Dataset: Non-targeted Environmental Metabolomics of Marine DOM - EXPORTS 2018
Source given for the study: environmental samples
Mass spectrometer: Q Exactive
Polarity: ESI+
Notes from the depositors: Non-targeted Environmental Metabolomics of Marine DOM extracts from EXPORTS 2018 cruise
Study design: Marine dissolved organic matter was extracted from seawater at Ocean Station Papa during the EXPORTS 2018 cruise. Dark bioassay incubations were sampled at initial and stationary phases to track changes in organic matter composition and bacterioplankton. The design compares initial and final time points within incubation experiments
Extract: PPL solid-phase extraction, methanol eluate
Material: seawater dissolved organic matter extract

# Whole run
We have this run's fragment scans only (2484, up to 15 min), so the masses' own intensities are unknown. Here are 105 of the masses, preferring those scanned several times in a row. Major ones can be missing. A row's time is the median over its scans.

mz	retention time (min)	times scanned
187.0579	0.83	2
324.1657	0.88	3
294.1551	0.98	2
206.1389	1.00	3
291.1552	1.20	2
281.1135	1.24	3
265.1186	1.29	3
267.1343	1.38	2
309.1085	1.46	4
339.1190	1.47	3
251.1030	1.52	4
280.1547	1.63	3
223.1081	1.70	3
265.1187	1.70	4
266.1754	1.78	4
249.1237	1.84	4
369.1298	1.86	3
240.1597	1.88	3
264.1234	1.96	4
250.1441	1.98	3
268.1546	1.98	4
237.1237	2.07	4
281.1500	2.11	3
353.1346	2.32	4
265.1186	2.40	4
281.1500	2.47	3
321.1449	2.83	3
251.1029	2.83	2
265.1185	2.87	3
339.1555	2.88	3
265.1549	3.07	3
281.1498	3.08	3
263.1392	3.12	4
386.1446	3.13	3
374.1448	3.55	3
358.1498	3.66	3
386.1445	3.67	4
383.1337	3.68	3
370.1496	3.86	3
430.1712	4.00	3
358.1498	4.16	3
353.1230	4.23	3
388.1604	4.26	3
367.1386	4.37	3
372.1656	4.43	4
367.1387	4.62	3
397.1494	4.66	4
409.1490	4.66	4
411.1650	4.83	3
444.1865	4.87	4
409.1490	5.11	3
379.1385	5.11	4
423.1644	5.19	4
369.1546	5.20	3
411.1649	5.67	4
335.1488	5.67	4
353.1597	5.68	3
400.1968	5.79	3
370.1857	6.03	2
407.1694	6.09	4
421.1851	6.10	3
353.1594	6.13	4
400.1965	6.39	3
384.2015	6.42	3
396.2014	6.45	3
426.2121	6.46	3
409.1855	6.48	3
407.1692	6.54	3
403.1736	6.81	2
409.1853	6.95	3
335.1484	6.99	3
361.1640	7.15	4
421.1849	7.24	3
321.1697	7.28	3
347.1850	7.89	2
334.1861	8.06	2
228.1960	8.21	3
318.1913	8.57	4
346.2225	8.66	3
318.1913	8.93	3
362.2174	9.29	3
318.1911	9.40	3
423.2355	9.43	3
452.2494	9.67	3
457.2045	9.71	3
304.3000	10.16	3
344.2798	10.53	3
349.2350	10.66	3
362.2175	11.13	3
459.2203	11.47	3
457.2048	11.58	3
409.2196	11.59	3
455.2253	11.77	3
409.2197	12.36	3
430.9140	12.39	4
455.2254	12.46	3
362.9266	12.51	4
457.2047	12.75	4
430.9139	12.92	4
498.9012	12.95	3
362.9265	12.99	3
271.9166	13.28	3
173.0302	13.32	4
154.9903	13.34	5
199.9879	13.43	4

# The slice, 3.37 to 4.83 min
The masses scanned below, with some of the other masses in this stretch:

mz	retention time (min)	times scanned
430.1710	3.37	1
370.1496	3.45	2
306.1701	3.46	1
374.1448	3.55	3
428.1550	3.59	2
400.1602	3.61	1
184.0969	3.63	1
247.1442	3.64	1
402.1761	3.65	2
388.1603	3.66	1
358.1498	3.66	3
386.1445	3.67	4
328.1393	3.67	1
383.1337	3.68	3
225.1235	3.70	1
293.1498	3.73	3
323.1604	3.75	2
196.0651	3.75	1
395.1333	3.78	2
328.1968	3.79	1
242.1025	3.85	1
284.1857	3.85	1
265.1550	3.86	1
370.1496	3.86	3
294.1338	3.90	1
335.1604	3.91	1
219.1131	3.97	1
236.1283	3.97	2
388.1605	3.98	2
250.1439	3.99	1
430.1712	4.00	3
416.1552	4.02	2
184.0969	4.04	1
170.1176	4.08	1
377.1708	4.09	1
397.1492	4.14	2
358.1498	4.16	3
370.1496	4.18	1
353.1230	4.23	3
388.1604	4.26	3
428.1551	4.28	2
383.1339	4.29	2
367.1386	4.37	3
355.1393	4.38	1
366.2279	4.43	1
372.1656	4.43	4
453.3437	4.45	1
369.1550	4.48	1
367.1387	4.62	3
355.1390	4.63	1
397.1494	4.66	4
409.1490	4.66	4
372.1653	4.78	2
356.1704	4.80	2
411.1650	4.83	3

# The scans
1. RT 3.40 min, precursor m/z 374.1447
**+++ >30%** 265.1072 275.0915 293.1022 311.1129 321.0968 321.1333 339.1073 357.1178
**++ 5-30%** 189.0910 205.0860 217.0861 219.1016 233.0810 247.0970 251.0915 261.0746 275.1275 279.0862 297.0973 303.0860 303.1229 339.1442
C16H24NO9+; most likely C16H20O9 as [M+NH4]+. No structure assigned.
Annotated peaks: 189.0910: C12H13O2+ | 205.0860: C12H13O3+ | 217.0861: C13H13O3+ | 219.1016: C13H15O3+ | 233.0810: C13H13O4+ | 247.0970: C14H15O4+ | 251.0915: C13H15O5+ | 265.1072: C14H17O5+ | 275.0915: C15H15O5+ | 279.0862: C14H15O6+ | 293.1022: C15H17O6+ | 297.0973: C14H17O7+ loss of C2H7NO2 | 303.0860: C16H15O6+ | 311.1129: C15H19O7+ loss of CH5NO2 | 321.0968: C16H17O7+ loss of 2 H2O + NH3 | 339.1073: C16H19O8+ loss of H2O + NH3 | 357.1178: C16H21O9+ loss of NH3

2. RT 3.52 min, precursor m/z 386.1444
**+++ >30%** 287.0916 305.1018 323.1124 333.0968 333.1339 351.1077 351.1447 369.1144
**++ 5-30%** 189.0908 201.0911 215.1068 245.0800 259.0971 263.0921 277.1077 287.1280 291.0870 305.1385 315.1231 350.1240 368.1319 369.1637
The ion is C17H24NO9+.
Annotated peaks: 189.0908: C12H13O2+ | 201.0911: C13H13O2+ | 215.1068: C14H15O2+ | 245.0800: C14H13O4+ | 259.0971: C15H15O4+ | 263.0921: C14H15O5+ | 277.1077: C15H17O5+ | 287.0916: C16H15O5+ | 291.0870: C15H15O6+ | 305.1018: C16H17O6+ | 323.1124: C16H19O7+ loss of CH5NO2 | 333.0968: C17H17O7+ loss of 2 H2O + NH3 | 350.1240: C17H20NO7+ loss of 2 H2O | 351.1077: C17H19O8+ loss of H2O + NH3

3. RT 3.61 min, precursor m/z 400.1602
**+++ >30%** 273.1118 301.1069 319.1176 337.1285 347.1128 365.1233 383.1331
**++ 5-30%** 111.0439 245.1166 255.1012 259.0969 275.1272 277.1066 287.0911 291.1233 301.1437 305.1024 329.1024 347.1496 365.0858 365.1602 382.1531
The ion is C18H26NO9+.
Annotated peaks: 111.0439: C6H7O2+ | 245.1166: C15H17O3+ | 255.1012: C16H15O3+ | 259.0969: C15H15O4+ | 273.1118: C16H17O4+ | 275.1272: C16H19O4+ | 277.1066: C15H17O5+ | 287.0911: C16H15O5+ | 291.1233: C16H19O5+ | 301.1069: C17H17O5+ | 305.1024: C16H17O6+ | 319.1176: C17H19O6+ | 329.1024: C18H17O6+ | 337.1285: C17H21O7+ loss of CH5NO2 | 347.1128: C18H19O7+ loss of 2 H2O + NH3 | 365.1233: C18H21O8+ loss of H2O + NH3 | 383.1331: C18H23O9+ loss of NH3

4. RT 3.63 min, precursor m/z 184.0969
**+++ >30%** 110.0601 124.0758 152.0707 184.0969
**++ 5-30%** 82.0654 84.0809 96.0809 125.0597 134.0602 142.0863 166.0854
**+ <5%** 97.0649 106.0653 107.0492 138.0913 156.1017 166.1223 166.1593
C9H14NO3+; most likely C9H13NO3 as [M+H]+. No structure assigned.
Annotated peaks: 82.0654: C5H8N+ | 84.0809: C5H10N+ | 96.0809: C6H10N+ loss of C3H4O3 | 106.0653: C7H8N+ loss of C2H6O3 | 110.0601: C6H8NO+ loss of C3H6O2 | 124.0758: C7H10NO+ loss of C2H4O2 | 125.0597: C7H9O2+ loss of C2H5NO | 134.0602: C8H8NO+ | 138.0913: C8H12NO+ loss of CH2O2 | 142.0863: C7H12NO2+ loss of C2H2O | 152.0707: C8H10NO2+ loss of CH4O | 166.0854: C9H12NO2+ loss of H2O | 184.0969: C9H14NO3+ precursor

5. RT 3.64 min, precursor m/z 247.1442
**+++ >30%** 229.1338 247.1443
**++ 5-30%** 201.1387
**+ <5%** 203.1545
The ion is C14H19N2O2+.
Annotated peaks: 201.1387: C13H17N2+ loss of CH2O2 | 229.1338: C14H17N2O+ loss of H2O | 247.1443: C14H19N2O2+ precursor

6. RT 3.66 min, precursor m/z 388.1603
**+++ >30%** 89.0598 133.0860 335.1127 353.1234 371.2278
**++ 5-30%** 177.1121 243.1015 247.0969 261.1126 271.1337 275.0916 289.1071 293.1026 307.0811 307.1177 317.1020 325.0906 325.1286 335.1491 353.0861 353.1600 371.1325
C17H26NO9+; most likely C17H22O9 as [M+NH4]+. No structure assigned.
Annotated peaks: 89.0598: C4H9O2+ | 133.0860: C6H13O3+ | 177.1121: C8H17O4+ | 243.1015: C15H15O3+ | 247.0969: C14H15O4+ | 261.1126: C15H17O4+ | 275.0916: C15H15O5+ | 289.1071: C16H17O5+ | 293.1026: C15H17O6+ | 307.0811: C15H15O7+ | 307.1177: C16H19O6+ | 317.1020: C17H17O6+ | 325.1286: C16H21O7+ loss of CH5NO2 | 335.1127: C17H19O7+ loss of 2 H2O + NH3 | 353.1234: C17H21O8+ loss of H2O + NH3

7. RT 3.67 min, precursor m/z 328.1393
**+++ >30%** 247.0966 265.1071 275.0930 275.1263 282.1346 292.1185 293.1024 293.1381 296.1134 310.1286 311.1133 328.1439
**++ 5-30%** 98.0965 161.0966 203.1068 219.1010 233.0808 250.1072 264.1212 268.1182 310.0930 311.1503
The ion is C15H22NO7+.
Annotated peaks: 161.0966: C11H13O+ | 203.1068: C13H15O2+ | 219.1010: C13H15O3+ | 233.0808: C13H13O4+ | 247.0966: C14H15O4+ | 250.1072: C13H16NO4+ loss of C2H6O3 | 265.1071: C14H17O5+ loss of CH5NO2 | 268.1182: C13H18NO5+ loss of C2H4O2 | 282.1346: C14H20NO5+ loss of CH2O2 | 292.1185: C15H18NO5+ loss of 2 H2O | 293.1024: C15H17O6+ loss of H2O + NH3 | 296.1134: C14H18NO6+ loss of CH4O | 310.1286: C15H20NO6+ loss of H2O | 311.1133: C15H19O7+ loss of NH3

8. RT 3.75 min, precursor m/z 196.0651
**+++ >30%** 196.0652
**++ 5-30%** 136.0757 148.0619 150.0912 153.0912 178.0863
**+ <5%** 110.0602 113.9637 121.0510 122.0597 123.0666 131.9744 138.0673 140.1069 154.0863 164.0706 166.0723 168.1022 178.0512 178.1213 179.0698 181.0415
C7H10N5S+; most likely C7H9N5S as [M+H]+. No structure assigned.

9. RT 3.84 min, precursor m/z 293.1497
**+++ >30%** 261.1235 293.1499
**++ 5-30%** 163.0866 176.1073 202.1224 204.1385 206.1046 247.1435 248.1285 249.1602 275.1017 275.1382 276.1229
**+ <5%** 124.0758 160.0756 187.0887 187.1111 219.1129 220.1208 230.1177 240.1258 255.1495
C15H21N2O4+; most likely C15H20N2O4 as [M+H]+. No structure assigned.
Annotated peaks: 124.0758: C7H10NO+ | 160.0756: C10H10NO+ | 163.0866: C9H11N2O+ | 176.1073: C11H14NO+ | 187.1111: C13H15O+ | 202.1224: C13H16NO+ loss of C2H5NO3 | 204.1385: C13H18NO+ loss of C2H3NO3 | 206.1046: C11H14N2O2+• | 219.1129: C12H15N2O2+ loss of C3H6O2 | 230.1177: C14H16NO2+ loss of CH5NO2 | 240.1258: C15H16N2O+• | 247.1435: C14H19N2O2+ loss of CH2O2 | 248.1285: C14H18NO3+ loss of CH3NO | 249.1602: C14H21N2O2+ loss of CO2 | 261.1235: C14H17N2O3+ loss of CH4O | 275.1382: C15H19N2O3+ loss of H2O | 276.1229: C15H18NO4+ loss of NH3 | 293.1499: C15H21N2O4+ precursor

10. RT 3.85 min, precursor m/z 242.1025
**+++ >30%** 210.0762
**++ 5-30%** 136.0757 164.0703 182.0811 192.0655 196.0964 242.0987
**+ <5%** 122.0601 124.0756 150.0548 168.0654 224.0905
C11H16NO5+; most likely C11H15NO5 as [M+H]+. No structure assigned.
Annotated peaks: 124.0756: C7H10NO+ | 136.0757: C8H10NO+ | 164.0703: C9H10NO2+ loss of C2H6O3 | 168.0654: C8H10NO3+ loss of C3H6O2 | 182.0811: C9H12NO3+ loss of C2H4O2 | 192.0655: C10H10NO3+ | 196.0964: C10H14NO3+ loss of CH2O2 | 210.0762: C10H12NO4+ loss of CH4O

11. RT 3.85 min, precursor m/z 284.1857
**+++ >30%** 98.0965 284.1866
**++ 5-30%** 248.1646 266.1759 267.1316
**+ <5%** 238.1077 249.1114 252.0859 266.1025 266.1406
The ion is C15H26NO4+.
Annotated peaks: 98.0965: C6H12N+ | 248.1646: C15H22NO2+ loss of 2 H2O | 266.1759: C15H24NO3+ loss of H2O | 284.1866: C15H26NO4+ precursor

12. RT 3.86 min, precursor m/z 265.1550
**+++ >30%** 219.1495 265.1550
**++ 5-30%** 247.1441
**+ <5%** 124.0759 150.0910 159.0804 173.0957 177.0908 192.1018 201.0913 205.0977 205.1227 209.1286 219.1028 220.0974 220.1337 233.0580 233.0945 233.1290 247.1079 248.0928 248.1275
The ion is C14H21N2O3+.
Annotated peaks: 124.0759: C7H10NO+ | 150.0910: C9H12NO+ | 159.0804: C11H11O+ | 173.0957: C12H13O+ loss of C2H8N2O2 | 177.0908: C11H13O2+ loss of C3H8N2O | 192.1018: C11H14NO2+ loss of C3H7NO | 201.0913: C13H13O2+ | 205.0977: C11H13N2O2+ loss of C3H8O | 205.1227: C13H17O2+ loss of CH4N2O | 209.1286: C11H17N2O2+ loss of C3H4O | 219.1495: C13H19N2O+ loss of CH2O2 | 220.0974: C12H14NO3+ loss of C2H7N | 220.1337: C13H18NO2+ loss of CH3NO | 233.1290: C13H17N2O2+ loss of CH4O | 247.1441: C14H19N2O2+ loss of H2O | 248.1275: C14H18NO3+ loss of NH3 | 265.1550: C14H21N2O3+ precursor

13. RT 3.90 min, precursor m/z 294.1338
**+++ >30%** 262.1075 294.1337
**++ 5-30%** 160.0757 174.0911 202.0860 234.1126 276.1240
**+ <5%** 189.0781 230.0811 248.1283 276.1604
C15H20NO5+; most likely C15H19NO5 as [M+H]+. No structure assigned.
Annotated peaks: 160.0757: C10H10NO+ | 174.0911: C11H12NO+ | 202.0860: C12H12NO2+ loss of C3H8O3 | 230.0811: C13H12NO3+ | 234.1126: C13H16NO3+ loss of C2H4O2 | 262.1075: C14H16NO4+ loss of CH4O | 276.1240: C15H18NO4+ loss of H2O | 294.1337: C15H20NO5+ precursor

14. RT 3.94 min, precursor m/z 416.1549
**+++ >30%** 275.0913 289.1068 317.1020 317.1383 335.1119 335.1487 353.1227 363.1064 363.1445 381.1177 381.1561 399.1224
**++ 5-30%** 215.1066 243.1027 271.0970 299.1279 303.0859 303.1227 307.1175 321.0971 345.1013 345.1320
C18H26NO10+; most likely C18H22O10 as [M+NH4]+. No structure assigned.
Annotated peaks: 215.1066: C14H15O2+ | 271.0970: C16H15O4+ | 275.0913: C15H15O5+ | 289.1068: C16H17O5+ | 303.0859: C16H15O6+ | 303.1227: C17H19O5+ | 307.1175: C16H19O6+ | 317.1020: C17H17O6+ | 321.0971: C16H17O7+ | 335.1119: C17H19O7+ | 353.1227: C17H21O8+ loss of CH5NO2 | 381.1177: C18H21O9+ loss of H2O + NH3

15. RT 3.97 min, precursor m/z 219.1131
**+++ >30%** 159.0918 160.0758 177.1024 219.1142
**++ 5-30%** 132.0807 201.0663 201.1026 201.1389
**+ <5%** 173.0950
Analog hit: C5:0 Serotonin | CCCCC(=O)NCCc1c[nH]c2ccc(O)cc12 | [M+H]+ | delta -42.0470 | -C3H6. That gives C12H14N2O2 ([M+H]+). The link is tentative.
Annotated peaks: 132.0807: C9H10N+ loss of C3H5NO2 | 159.0918: C10H11N2+ loss of C2H4O2 | 160.0758: C10H10NO+ loss of C2H5NO | 177.1024: C10H13N2O+ loss of C2H2O | 201.1026: C12H13N2O+ loss of H2O | 219.1142: C12H15N2O2+ precursor

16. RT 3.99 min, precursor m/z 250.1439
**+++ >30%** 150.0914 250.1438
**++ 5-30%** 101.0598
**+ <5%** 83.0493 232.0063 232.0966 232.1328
The ion is C14H20NO3+.
Annotated peaks: 101.0598: C5H9O2+ | 150.0914: C9H12NO+ | 250.1438: C14H20NO3+ precursor

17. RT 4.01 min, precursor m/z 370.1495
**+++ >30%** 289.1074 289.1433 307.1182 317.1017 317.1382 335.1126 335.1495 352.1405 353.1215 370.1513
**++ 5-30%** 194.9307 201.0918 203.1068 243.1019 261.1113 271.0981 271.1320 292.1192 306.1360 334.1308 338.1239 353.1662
The ion is C17H24NO8+.
Annotated peaks: 201.0918: C13H13O2+ | 203.1068: C13H15O2+ | 243.1019: C15H15O3+ | 261.1113: C15H17O4+ | 289.1074: C16H17O5+ | 307.1182: C16H19O6+ loss of CH5NO2 | 317.1017: C17H17O6+ loss of 2 H2O + NH3 | 335.1126: C17H19O7+ loss of H2O + NH3 | 338.1239: C16H20NO7+ loss of CH4O | 370.1513: C17H24NO8+ precursor

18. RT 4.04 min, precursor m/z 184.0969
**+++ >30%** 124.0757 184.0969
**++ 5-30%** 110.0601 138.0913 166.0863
C9H14NO3+; most likely C9H13NO3 as [M+H]+. No structure assigned.
Annotated peaks: 110.0601: C6H8NO+ loss of C3H6O2 | 124.0757: C7H10NO+ loss of C2H4O2 | 138.0913: C8H12NO+ loss of CH2O2 | 166.0863: C9H12NO2+ loss of H2O | 184.0969: C9H14NO3+ precursor
Structure candidates for C9H13NO3 [M+H]+, most likely first: CC1(C)OC(=O)C2C(=O)NCCC21 0.07 | O=C(O)CC12CCCN1C(=O)CC2 (in silico) 0.04 | not listed 0.89

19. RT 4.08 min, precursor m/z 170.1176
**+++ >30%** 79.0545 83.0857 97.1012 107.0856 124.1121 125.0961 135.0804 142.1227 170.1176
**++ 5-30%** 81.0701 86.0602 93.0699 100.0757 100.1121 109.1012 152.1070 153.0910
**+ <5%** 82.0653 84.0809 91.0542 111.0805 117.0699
The ion is C9H16NO2+.
Annotated peaks: 79.0545: C6H7+ loss of C3H9NO2 | 81.0701: C6H9+ loss of C3H7NO2 | 83.0857: C6H11+ loss of C3H5NO2 | 86.0602: C4H8NO+ loss of C5H8O | 93.0699: C7H9+ loss of C2H7NO2 | 97.1012: C7H13+ loss of C2H3NO2 | 100.0757: C5H10NO+ loss of C4H6O | 100.1121: C6H14N+ loss of C3H2O2 | 107.0856: C8H11+ loss of CH5NO2 | 109.1012: C8H13+ loss of CH3NO2 | 111.0805: C7H11O+ loss of C2H5NO | 117.0699: C9H9+ loss of 2 H2O + NH3 | 124.1121: C8H14N+ loss of CH2O2 | 125.0961: C8H13O+ loss of CH3NO | 135.0804: C9H11O+ loss of H2O + NH3 | 142.1227: C8H16NO+ loss of CO | 152.1070: C9H14NO+ loss of H2O | 153.0910: C9H13O2+ loss of NH3 | 170.1176: C9H16NO2+ precursor
Structure candidates for C9H17NO3 [M+H-H2O]+, most likely first: 9-amino-9-oxononanoic acid, NC(=O)CCCCCCCC(=O)O 0.10 | not listed 0.90

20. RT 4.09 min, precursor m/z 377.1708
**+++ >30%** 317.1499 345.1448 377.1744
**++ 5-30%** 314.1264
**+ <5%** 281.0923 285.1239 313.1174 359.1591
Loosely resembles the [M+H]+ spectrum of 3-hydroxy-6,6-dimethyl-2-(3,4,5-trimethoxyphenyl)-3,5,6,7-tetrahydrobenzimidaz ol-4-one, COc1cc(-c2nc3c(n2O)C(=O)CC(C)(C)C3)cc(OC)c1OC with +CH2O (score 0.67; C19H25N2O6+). Losses from the precursor: CH4O to 345.1448, C2H4O2 to 317.1499.

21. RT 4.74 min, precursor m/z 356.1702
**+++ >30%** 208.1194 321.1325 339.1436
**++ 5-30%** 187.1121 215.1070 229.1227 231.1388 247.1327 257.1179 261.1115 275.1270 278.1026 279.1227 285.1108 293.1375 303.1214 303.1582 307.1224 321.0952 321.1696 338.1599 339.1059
C17H26NO7+; most likely C17H22O7 as [M+NH4]+. No structure assigned.
Annotated peaks: 187.1121: C13H15O+ | 215.1070: C14H15O2+ | 229.1227: C15H17O2+ | 231.1388: C15H19O2+ | 247.1327: C15H19O3+ | 257.1179: C16H17O3+ | 261.1115: C15H17O4+ | 275.1270: C16H19O4+ | 278.1026: C14H16NO5+ | 279.1227: C15H19O5+ loss of C2H7NO2 | 293.1375: C16H21O5+ loss of CH5NO2 | 321.1325: C17H21O6+ loss of H2O + NH3 | 338.1599: C17H24NO6+ loss of H2O | 339.1436: C17H23O7+ loss of NH3

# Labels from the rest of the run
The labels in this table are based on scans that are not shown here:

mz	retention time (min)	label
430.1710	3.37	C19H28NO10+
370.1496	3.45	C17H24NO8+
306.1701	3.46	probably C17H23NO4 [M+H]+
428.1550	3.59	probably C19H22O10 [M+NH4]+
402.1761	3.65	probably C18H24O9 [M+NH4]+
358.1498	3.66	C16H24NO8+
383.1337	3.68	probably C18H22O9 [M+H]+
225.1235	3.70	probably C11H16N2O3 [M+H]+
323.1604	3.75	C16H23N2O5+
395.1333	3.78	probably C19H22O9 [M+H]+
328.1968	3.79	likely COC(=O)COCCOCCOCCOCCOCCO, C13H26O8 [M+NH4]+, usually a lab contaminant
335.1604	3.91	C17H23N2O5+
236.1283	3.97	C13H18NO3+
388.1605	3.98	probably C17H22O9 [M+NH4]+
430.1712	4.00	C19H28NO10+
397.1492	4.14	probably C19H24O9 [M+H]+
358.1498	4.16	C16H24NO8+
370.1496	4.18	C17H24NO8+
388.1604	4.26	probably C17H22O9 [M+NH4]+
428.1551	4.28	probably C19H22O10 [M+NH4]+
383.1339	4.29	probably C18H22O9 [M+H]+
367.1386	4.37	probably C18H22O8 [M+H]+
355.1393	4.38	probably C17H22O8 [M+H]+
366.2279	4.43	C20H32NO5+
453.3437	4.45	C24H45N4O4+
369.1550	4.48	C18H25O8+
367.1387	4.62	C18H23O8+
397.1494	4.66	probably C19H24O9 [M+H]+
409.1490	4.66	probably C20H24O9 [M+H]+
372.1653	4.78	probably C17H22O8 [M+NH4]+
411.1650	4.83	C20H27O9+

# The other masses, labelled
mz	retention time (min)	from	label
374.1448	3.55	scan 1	probably C16H20O9 [M+NH4]+
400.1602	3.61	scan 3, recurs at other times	C18H26NO9+ (perhaps background, or a peak's tail)
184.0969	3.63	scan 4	probably C9H13NO3 [M+H]+
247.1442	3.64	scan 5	C14H19N2O2+
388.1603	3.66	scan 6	probably C17H22O9 [M+NH4]+
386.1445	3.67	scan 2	C17H24NO9+
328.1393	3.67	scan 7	C15H22NO7+
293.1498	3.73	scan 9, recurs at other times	probably C15H20N2O4 [M+H]+ (perhaps background, or a peak's tail)
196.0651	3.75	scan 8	probably C7H9N5S [M+H]+
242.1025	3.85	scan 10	probably C11H15NO5 [M+H]+
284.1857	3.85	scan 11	C15H26NO4+
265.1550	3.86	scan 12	C14H21N2O3+
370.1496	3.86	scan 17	C17H24NO8+
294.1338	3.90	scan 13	probably C15H19NO5 [M+H]+
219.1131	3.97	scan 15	probably C12H14N2O2 [M+H]+
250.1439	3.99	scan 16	C14H20NO3+
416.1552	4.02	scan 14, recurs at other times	probably C18H22O10 [M+NH4]+ (perhaps background, or a peak's tail)
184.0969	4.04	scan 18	probably C9H13NO3 [M+H]+
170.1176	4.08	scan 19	C9H16NO2+
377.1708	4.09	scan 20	unknown
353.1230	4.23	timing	probably [M+H-H2O]+ of the molecule that gives 388.1604 (C17H22O9)
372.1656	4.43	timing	probably [M+NH4]+ of the molecule that gives 355.1393 (C17H22O8)
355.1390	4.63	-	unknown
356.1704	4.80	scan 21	probably C17H22O7 [M+NH4]+

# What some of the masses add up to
- At 4.26 min, 2 masses probably come from one molecule, C17H22O9: 388.1604 [M+NH4]+ and 353.1230 [M+H-H2O]+.
- At 4.38 min, 2 masses probably come from one molecule, C17H22O8: 355.1393 [M+H]+ and 372.1656 [M+NH4]+.